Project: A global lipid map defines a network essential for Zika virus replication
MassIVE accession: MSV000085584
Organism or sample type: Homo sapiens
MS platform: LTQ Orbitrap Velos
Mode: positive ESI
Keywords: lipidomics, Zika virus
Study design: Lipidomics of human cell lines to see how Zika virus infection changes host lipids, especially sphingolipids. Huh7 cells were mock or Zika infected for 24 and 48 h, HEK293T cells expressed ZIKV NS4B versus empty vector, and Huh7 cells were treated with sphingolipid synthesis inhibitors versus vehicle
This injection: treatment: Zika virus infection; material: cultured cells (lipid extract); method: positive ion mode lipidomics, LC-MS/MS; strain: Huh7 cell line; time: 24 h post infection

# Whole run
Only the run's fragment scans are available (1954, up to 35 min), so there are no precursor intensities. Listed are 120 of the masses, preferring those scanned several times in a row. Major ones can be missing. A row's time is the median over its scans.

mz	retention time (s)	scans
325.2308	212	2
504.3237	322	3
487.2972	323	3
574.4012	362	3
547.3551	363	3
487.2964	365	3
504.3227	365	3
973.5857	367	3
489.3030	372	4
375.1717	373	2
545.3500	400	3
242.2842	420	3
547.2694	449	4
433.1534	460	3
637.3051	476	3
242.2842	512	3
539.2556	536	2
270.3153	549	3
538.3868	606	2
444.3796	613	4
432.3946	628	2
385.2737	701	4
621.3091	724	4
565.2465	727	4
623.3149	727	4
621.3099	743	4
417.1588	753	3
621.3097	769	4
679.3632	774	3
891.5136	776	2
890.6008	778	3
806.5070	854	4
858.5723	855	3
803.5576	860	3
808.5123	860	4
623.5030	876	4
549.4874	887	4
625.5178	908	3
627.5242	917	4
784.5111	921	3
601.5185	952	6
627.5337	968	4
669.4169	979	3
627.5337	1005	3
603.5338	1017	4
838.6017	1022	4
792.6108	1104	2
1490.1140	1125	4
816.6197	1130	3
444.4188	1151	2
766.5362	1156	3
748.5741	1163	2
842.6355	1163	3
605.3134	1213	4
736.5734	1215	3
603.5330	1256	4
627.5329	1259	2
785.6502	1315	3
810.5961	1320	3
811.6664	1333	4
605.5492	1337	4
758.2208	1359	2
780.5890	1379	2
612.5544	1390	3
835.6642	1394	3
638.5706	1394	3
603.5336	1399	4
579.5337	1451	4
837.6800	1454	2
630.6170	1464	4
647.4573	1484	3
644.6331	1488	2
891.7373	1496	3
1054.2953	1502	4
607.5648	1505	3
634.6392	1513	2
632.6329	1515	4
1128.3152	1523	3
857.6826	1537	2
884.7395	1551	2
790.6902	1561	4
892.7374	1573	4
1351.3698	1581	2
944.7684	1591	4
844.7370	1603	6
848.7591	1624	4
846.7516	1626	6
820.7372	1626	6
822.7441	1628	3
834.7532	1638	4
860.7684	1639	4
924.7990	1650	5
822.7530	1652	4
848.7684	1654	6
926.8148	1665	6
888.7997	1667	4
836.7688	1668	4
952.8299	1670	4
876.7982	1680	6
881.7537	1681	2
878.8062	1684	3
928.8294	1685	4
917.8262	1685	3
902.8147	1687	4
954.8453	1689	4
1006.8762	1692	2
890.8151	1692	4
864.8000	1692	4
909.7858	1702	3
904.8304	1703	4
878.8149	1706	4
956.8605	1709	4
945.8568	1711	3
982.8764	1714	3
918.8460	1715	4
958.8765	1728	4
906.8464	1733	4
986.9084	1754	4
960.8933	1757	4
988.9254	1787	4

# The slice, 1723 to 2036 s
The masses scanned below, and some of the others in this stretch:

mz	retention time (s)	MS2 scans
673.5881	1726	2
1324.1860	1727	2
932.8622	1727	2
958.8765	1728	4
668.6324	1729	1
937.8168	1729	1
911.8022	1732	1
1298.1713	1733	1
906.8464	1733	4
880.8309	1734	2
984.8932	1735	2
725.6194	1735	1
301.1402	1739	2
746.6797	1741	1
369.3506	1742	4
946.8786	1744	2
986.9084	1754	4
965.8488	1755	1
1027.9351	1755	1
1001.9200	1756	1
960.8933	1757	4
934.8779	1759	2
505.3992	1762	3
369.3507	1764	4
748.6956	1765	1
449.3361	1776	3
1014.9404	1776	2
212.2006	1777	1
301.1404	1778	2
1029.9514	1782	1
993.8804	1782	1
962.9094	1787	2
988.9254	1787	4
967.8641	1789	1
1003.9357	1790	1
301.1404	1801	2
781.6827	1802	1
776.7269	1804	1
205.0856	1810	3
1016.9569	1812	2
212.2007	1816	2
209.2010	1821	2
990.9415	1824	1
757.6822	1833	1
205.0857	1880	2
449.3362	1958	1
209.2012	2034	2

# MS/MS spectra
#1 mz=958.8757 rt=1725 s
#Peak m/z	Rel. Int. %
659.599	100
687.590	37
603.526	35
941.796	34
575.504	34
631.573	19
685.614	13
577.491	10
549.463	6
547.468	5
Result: Best ion formula, uncertain: C61H116NO6+.
Fragment ions: 575.504 = C37H67O4+; 659.599 = C43H79O4+; 685.614 = C45H81O4+; 687.590 = C44H79O5+

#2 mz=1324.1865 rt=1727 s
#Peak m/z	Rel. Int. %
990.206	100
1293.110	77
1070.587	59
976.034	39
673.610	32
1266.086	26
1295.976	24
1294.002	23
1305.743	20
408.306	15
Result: Best ion formula, uncertain: C90H156NaO4+. This ion alone may not settle the call. Much of the strong signal is not assigned to this ion.

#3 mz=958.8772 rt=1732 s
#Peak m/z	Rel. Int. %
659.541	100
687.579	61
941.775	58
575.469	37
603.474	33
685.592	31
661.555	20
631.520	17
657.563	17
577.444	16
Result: Best ion formula, uncertain: C61H116NO6+. Much of the strong signal is not assigned to this ion.

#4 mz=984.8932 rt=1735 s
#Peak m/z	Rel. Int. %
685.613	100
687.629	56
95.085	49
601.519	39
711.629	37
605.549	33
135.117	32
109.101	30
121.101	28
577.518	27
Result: triacylglycerol; TG 60:4; C63H114O6; [M+NH4]+. Only the total of carbons and double bonds is known.
Fragment ions: 95.085 = C7H11+; 109.101 = C8H13+; 121.101 = C9H13+; 135.117 = C10H15+; 577.518 = C37H69O4+; 601.519 = C39H69O4+; 605.549 = C39H73O4+; 685.613 = C45H81O4+; 687.629 = C45H83O4+; 711.629 = C47H83O4+

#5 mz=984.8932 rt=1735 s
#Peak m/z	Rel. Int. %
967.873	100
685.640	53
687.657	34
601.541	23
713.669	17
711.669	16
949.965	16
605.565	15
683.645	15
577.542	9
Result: Best ion formula, uncertain: C63H118NO6+.

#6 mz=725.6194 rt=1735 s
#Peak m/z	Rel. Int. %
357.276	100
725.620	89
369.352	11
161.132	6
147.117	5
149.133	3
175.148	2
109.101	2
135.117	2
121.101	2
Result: Tentatively the lipid CE 22:3 (C49H82O2, [M+Na]+).
Fragment ions: 147.117 = C11H15+; 161.132 = C12H17+; 357.276 = C22H38NaO2+; 369.352 = C27H45+; 725.620 = precursor

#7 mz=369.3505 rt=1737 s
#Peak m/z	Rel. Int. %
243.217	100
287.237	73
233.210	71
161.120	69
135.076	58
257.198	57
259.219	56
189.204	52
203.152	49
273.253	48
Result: Best ion formula, uncertain: C27H45+. A better scan would help confirm this. Much of the strong signal is not assigned to this ion.

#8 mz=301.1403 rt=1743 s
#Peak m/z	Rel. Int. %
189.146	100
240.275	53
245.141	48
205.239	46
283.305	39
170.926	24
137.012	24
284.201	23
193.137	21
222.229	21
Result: Best ion formula, uncertain: C16H22NaO4+. A better scan would help confirm this.

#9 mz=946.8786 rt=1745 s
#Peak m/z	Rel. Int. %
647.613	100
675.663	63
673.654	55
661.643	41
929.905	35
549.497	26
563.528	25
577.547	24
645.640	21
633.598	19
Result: Best ion formula, uncertain: C60H116NO6+.

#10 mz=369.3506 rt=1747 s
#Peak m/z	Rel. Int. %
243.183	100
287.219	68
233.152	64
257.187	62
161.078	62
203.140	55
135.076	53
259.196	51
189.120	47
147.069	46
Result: The ion is C27H45+. A better scan would help confirm this. Much of the strong signal is not assigned to this ion.

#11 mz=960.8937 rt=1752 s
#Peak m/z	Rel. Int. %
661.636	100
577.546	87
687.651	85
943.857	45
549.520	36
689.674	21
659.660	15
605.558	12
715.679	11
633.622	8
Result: Best ion formula, uncertain: C61H118NO6+.
Fragment ions: 687.651 = C42H87O6+; 715.679 = C44H91O6+

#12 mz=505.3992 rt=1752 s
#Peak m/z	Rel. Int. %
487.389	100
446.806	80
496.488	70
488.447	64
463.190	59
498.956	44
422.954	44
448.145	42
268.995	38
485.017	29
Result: Best ion formula, uncertain: C30H53N2O4+. Much of the strong signal is not assigned to this ion.

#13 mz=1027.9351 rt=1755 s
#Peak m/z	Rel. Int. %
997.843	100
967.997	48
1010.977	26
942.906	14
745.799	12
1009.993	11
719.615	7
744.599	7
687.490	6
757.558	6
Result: Best ion formula, uncertain: C65H123N2O6+. This ion alone may not settle the call. Much of the strong signal is not assigned to this ion.

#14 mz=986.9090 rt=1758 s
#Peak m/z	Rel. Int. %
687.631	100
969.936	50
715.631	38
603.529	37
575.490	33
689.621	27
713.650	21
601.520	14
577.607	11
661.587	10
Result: The ion is C63H120NO6+.

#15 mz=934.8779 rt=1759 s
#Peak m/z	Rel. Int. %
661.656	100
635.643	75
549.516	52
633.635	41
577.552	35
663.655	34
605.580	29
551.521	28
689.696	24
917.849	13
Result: The ion is C59H116NO6+. A better scan would help confirm this.

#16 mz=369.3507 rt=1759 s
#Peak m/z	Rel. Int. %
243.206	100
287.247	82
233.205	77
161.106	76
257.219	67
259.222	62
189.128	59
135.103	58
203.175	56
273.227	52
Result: The ion is C27H45+. A better scan would help confirm this. Much of the strong signal is not assigned to this ion.

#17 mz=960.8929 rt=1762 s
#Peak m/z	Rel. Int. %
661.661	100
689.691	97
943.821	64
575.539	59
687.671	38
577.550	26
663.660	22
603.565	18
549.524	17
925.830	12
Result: Best ion formula, uncertain: C61H118NO6+.

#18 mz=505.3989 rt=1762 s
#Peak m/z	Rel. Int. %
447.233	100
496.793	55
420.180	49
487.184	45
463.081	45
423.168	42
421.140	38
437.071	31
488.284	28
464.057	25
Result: Best ion formula, uncertain: C30H53N2O4+. A better scan would help confirm this. Much of the strong signal is not assigned to this ion.

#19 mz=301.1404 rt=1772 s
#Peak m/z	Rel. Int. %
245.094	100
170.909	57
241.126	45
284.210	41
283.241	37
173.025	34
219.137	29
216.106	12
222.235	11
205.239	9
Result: Best ion formula, uncertain: C16H22NaO4+.

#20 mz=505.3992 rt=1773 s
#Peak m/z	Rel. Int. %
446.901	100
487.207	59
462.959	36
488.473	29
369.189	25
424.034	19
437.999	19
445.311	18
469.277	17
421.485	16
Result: Best ion formula, uncertain: C30H53N2O4+. A better scan would help confirm this. Much of the strong signal is not assigned to this ion.

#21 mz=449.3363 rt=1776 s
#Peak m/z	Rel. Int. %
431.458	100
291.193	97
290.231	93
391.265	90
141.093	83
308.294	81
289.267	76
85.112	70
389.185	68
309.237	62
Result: Best ion formula, uncertain: C26H45N2O4+. A better scan would help confirm this. Much of the strong signal is not assigned to this ion.

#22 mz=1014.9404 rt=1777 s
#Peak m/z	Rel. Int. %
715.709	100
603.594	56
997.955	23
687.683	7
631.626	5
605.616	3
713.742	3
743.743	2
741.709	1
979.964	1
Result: Best ion formula, uncertain: C65H124NO6+.

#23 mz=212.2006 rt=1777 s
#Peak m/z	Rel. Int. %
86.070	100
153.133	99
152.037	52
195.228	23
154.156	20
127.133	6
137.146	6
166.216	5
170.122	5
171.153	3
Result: Best ion formula, uncertain: C13H26NO+. Much of the strong signal is not assigned to this ion.

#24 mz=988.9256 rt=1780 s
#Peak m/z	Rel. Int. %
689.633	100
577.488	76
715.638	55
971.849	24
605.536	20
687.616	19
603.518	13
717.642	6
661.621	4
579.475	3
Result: The ion is C63H122NO6+.

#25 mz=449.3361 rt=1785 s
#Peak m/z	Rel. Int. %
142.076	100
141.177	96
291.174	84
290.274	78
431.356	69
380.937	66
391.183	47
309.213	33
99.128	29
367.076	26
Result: Best ion formula, uncertain: C26H45N2O4+. A better scan would help confirm this. Much of the strong signal is not assigned to this ion.

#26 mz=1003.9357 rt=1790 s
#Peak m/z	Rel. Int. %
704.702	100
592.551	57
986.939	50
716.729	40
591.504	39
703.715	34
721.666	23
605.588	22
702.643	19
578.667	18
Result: Best ion formula, uncertain: C63H123N2O6+. This ion alone may not settle the call.
Fragment ions: 605.588 = C40H77O3+; 716.729 = C48H94NO2+; 986.939 = C63H122N2O5+•

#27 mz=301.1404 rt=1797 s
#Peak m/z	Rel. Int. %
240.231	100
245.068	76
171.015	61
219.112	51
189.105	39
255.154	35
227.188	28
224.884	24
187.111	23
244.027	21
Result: Best ion formula, uncertain: C16H22NaO4+. A better scan would help confirm this.

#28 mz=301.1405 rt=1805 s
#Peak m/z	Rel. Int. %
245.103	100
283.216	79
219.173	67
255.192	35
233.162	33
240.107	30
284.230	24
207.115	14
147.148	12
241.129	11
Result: Best ion formula, uncertain: C16H22NaO4+. A better scan would help confirm this.

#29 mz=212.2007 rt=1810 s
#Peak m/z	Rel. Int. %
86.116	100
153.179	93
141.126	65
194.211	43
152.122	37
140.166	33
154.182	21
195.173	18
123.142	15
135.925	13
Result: Best ion formula, uncertain: C13H26NO+. Much of the strong signal is not assigned to this ion.

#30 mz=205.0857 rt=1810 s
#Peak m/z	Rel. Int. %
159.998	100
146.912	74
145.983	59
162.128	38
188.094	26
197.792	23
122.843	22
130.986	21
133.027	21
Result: Best ion formula, uncertain: C12H13O3+. A better scan would help confirm this.

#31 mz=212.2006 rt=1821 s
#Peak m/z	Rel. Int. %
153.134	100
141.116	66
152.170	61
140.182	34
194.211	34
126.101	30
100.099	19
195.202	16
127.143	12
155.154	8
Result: Best ion formula, uncertain: C13H26NO+. A better scan would help confirm this. Much of the strong signal is not assigned to this ion.

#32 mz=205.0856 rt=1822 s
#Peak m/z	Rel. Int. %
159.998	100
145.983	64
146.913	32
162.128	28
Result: Best ion formula, uncertain: C12H13O3+. A better scan would help confirm this.

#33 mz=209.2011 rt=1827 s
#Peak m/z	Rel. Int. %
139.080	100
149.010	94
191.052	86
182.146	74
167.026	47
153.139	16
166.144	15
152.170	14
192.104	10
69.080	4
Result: The ion is C13H25N2+. A better scan would help confirm this. Much of the strong signal is not assigned to this ion.

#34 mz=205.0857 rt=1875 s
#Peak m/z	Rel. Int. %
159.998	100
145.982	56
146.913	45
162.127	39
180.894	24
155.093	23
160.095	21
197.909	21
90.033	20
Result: Unassigned.

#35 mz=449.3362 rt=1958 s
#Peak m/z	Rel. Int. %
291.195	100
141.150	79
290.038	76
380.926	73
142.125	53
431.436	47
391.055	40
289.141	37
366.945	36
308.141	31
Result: Best ion formula, uncertain: C26H45N2O4+. Much of the strong signal is not assigned to this ion.

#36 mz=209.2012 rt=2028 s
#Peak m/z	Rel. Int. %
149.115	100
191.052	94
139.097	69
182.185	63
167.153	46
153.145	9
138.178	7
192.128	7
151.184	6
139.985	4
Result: Mass differences fit C3H6 to 167.153. Fragments with one fitting formula: 167.153 C10H19N2+.

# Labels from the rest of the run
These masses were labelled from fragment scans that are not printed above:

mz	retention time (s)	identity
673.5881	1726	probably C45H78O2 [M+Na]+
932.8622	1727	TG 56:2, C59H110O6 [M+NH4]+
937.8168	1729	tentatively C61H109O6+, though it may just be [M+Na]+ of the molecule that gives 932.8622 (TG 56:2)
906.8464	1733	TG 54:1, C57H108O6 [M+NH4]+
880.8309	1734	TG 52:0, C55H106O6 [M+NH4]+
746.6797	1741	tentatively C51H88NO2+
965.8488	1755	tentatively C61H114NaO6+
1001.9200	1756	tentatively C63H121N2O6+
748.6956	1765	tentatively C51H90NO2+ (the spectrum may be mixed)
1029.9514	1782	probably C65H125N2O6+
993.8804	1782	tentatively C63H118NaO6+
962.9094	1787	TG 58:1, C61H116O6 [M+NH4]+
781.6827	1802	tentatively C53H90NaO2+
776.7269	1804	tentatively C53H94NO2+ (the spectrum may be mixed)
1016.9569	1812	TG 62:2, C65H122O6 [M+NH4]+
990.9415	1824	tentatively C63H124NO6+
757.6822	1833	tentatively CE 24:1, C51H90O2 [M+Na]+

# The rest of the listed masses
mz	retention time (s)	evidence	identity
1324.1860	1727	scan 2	tentatively C90H156NaO4+ (the spectrum may be mixed)
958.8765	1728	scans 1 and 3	tentatively C61H116NO6+
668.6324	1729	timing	probably [M+NH4]+ of the molecule that gives 673.5881 (C45H78O2)
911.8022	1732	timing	probably [M+Na]+ of the molecule that gives 906.8464 (TG 54:1)
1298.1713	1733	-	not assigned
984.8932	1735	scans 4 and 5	TG 60:4, C63H114O6 [M+NH4]+
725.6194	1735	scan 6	tentatively CE 22:3, C49H82O2 [M+Na]+
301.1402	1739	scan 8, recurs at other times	tentatively C16H22NaO4+ (perhaps background, or a peak's tail)
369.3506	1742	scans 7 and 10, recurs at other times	tentatively C27H45+ (the spectrum may be mixed) (perhaps background, or a peak's tail)
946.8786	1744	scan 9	tentatively C60H116NO6+
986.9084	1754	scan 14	probably C63H120NO6+
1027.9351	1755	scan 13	tentatively C65H123N2O6+ (the spectrum may be mixed)
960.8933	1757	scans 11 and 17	tentatively C61H118NO6+
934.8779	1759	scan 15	probably C59H116NO6+
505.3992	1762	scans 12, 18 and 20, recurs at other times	tentatively C30H53N2O4+ (the spectrum may be mixed) (perhaps background, or a peak's tail)
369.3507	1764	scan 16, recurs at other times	probably C27H45+ (the spectrum may be mixed) (perhaps background, or a peak's tail)
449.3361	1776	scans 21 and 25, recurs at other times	tentatively C26H45N2O4+ (the spectrum may be mixed) (perhaps background, or a peak's tail)
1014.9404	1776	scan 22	tentatively C65H124NO6+
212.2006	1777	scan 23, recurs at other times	tentatively C13H26NO+ (the spectrum may be mixed) (perhaps background, or a peak's tail)
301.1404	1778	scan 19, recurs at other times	tentatively C16H22NaO4+ (perhaps background, or a peak's tail)
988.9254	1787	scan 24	probably C63H122NO6+
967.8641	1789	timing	probably [M+Na]+ of the molecule that gives 962.9094 (TG 58:1)
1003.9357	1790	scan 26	tentatively C63H123N2O6+
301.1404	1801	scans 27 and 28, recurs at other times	tentatively C16H22NaO4+ (perhaps background, or a peak's tail)
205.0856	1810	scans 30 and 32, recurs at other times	tentatively C12H13O3+ (perhaps background, or a peak's tail)
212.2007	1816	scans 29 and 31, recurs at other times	tentatively C13H26NO+ (the spectrum may be mixed) (perhaps background, or a peak's tail)
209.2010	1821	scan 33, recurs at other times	probably C13H25N2+ (the spectrum may be mixed) (perhaps background, or a peak's tail)
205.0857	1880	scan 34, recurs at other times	not assigned (perhaps background, or a peak's tail)
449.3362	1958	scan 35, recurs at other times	tentatively C26H45N2O4+ (the spectrum may be mixed) (perhaps background, or a peak's tail)
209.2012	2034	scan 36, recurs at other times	not assigned (perhaps background, or a peak's tail)

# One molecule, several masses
- At 1726 s, 2 masses probably come from one molecule, C45H78O2: 673.5881 [M+Na]+ and 668.6324 [M+NH4]+.
- At 1733 s, 2 masses probably come from one molecule, TG 54:1 (C57H108O6): 906.8464 [M+NH4]+ and 911.8022 [M+Na]+.
- At 1787 s, 2 masses probably come from one molecule, TG 58:1 (C61H116O6): 962.9094 [M+NH4]+ and 967.8641 [M+Na]+.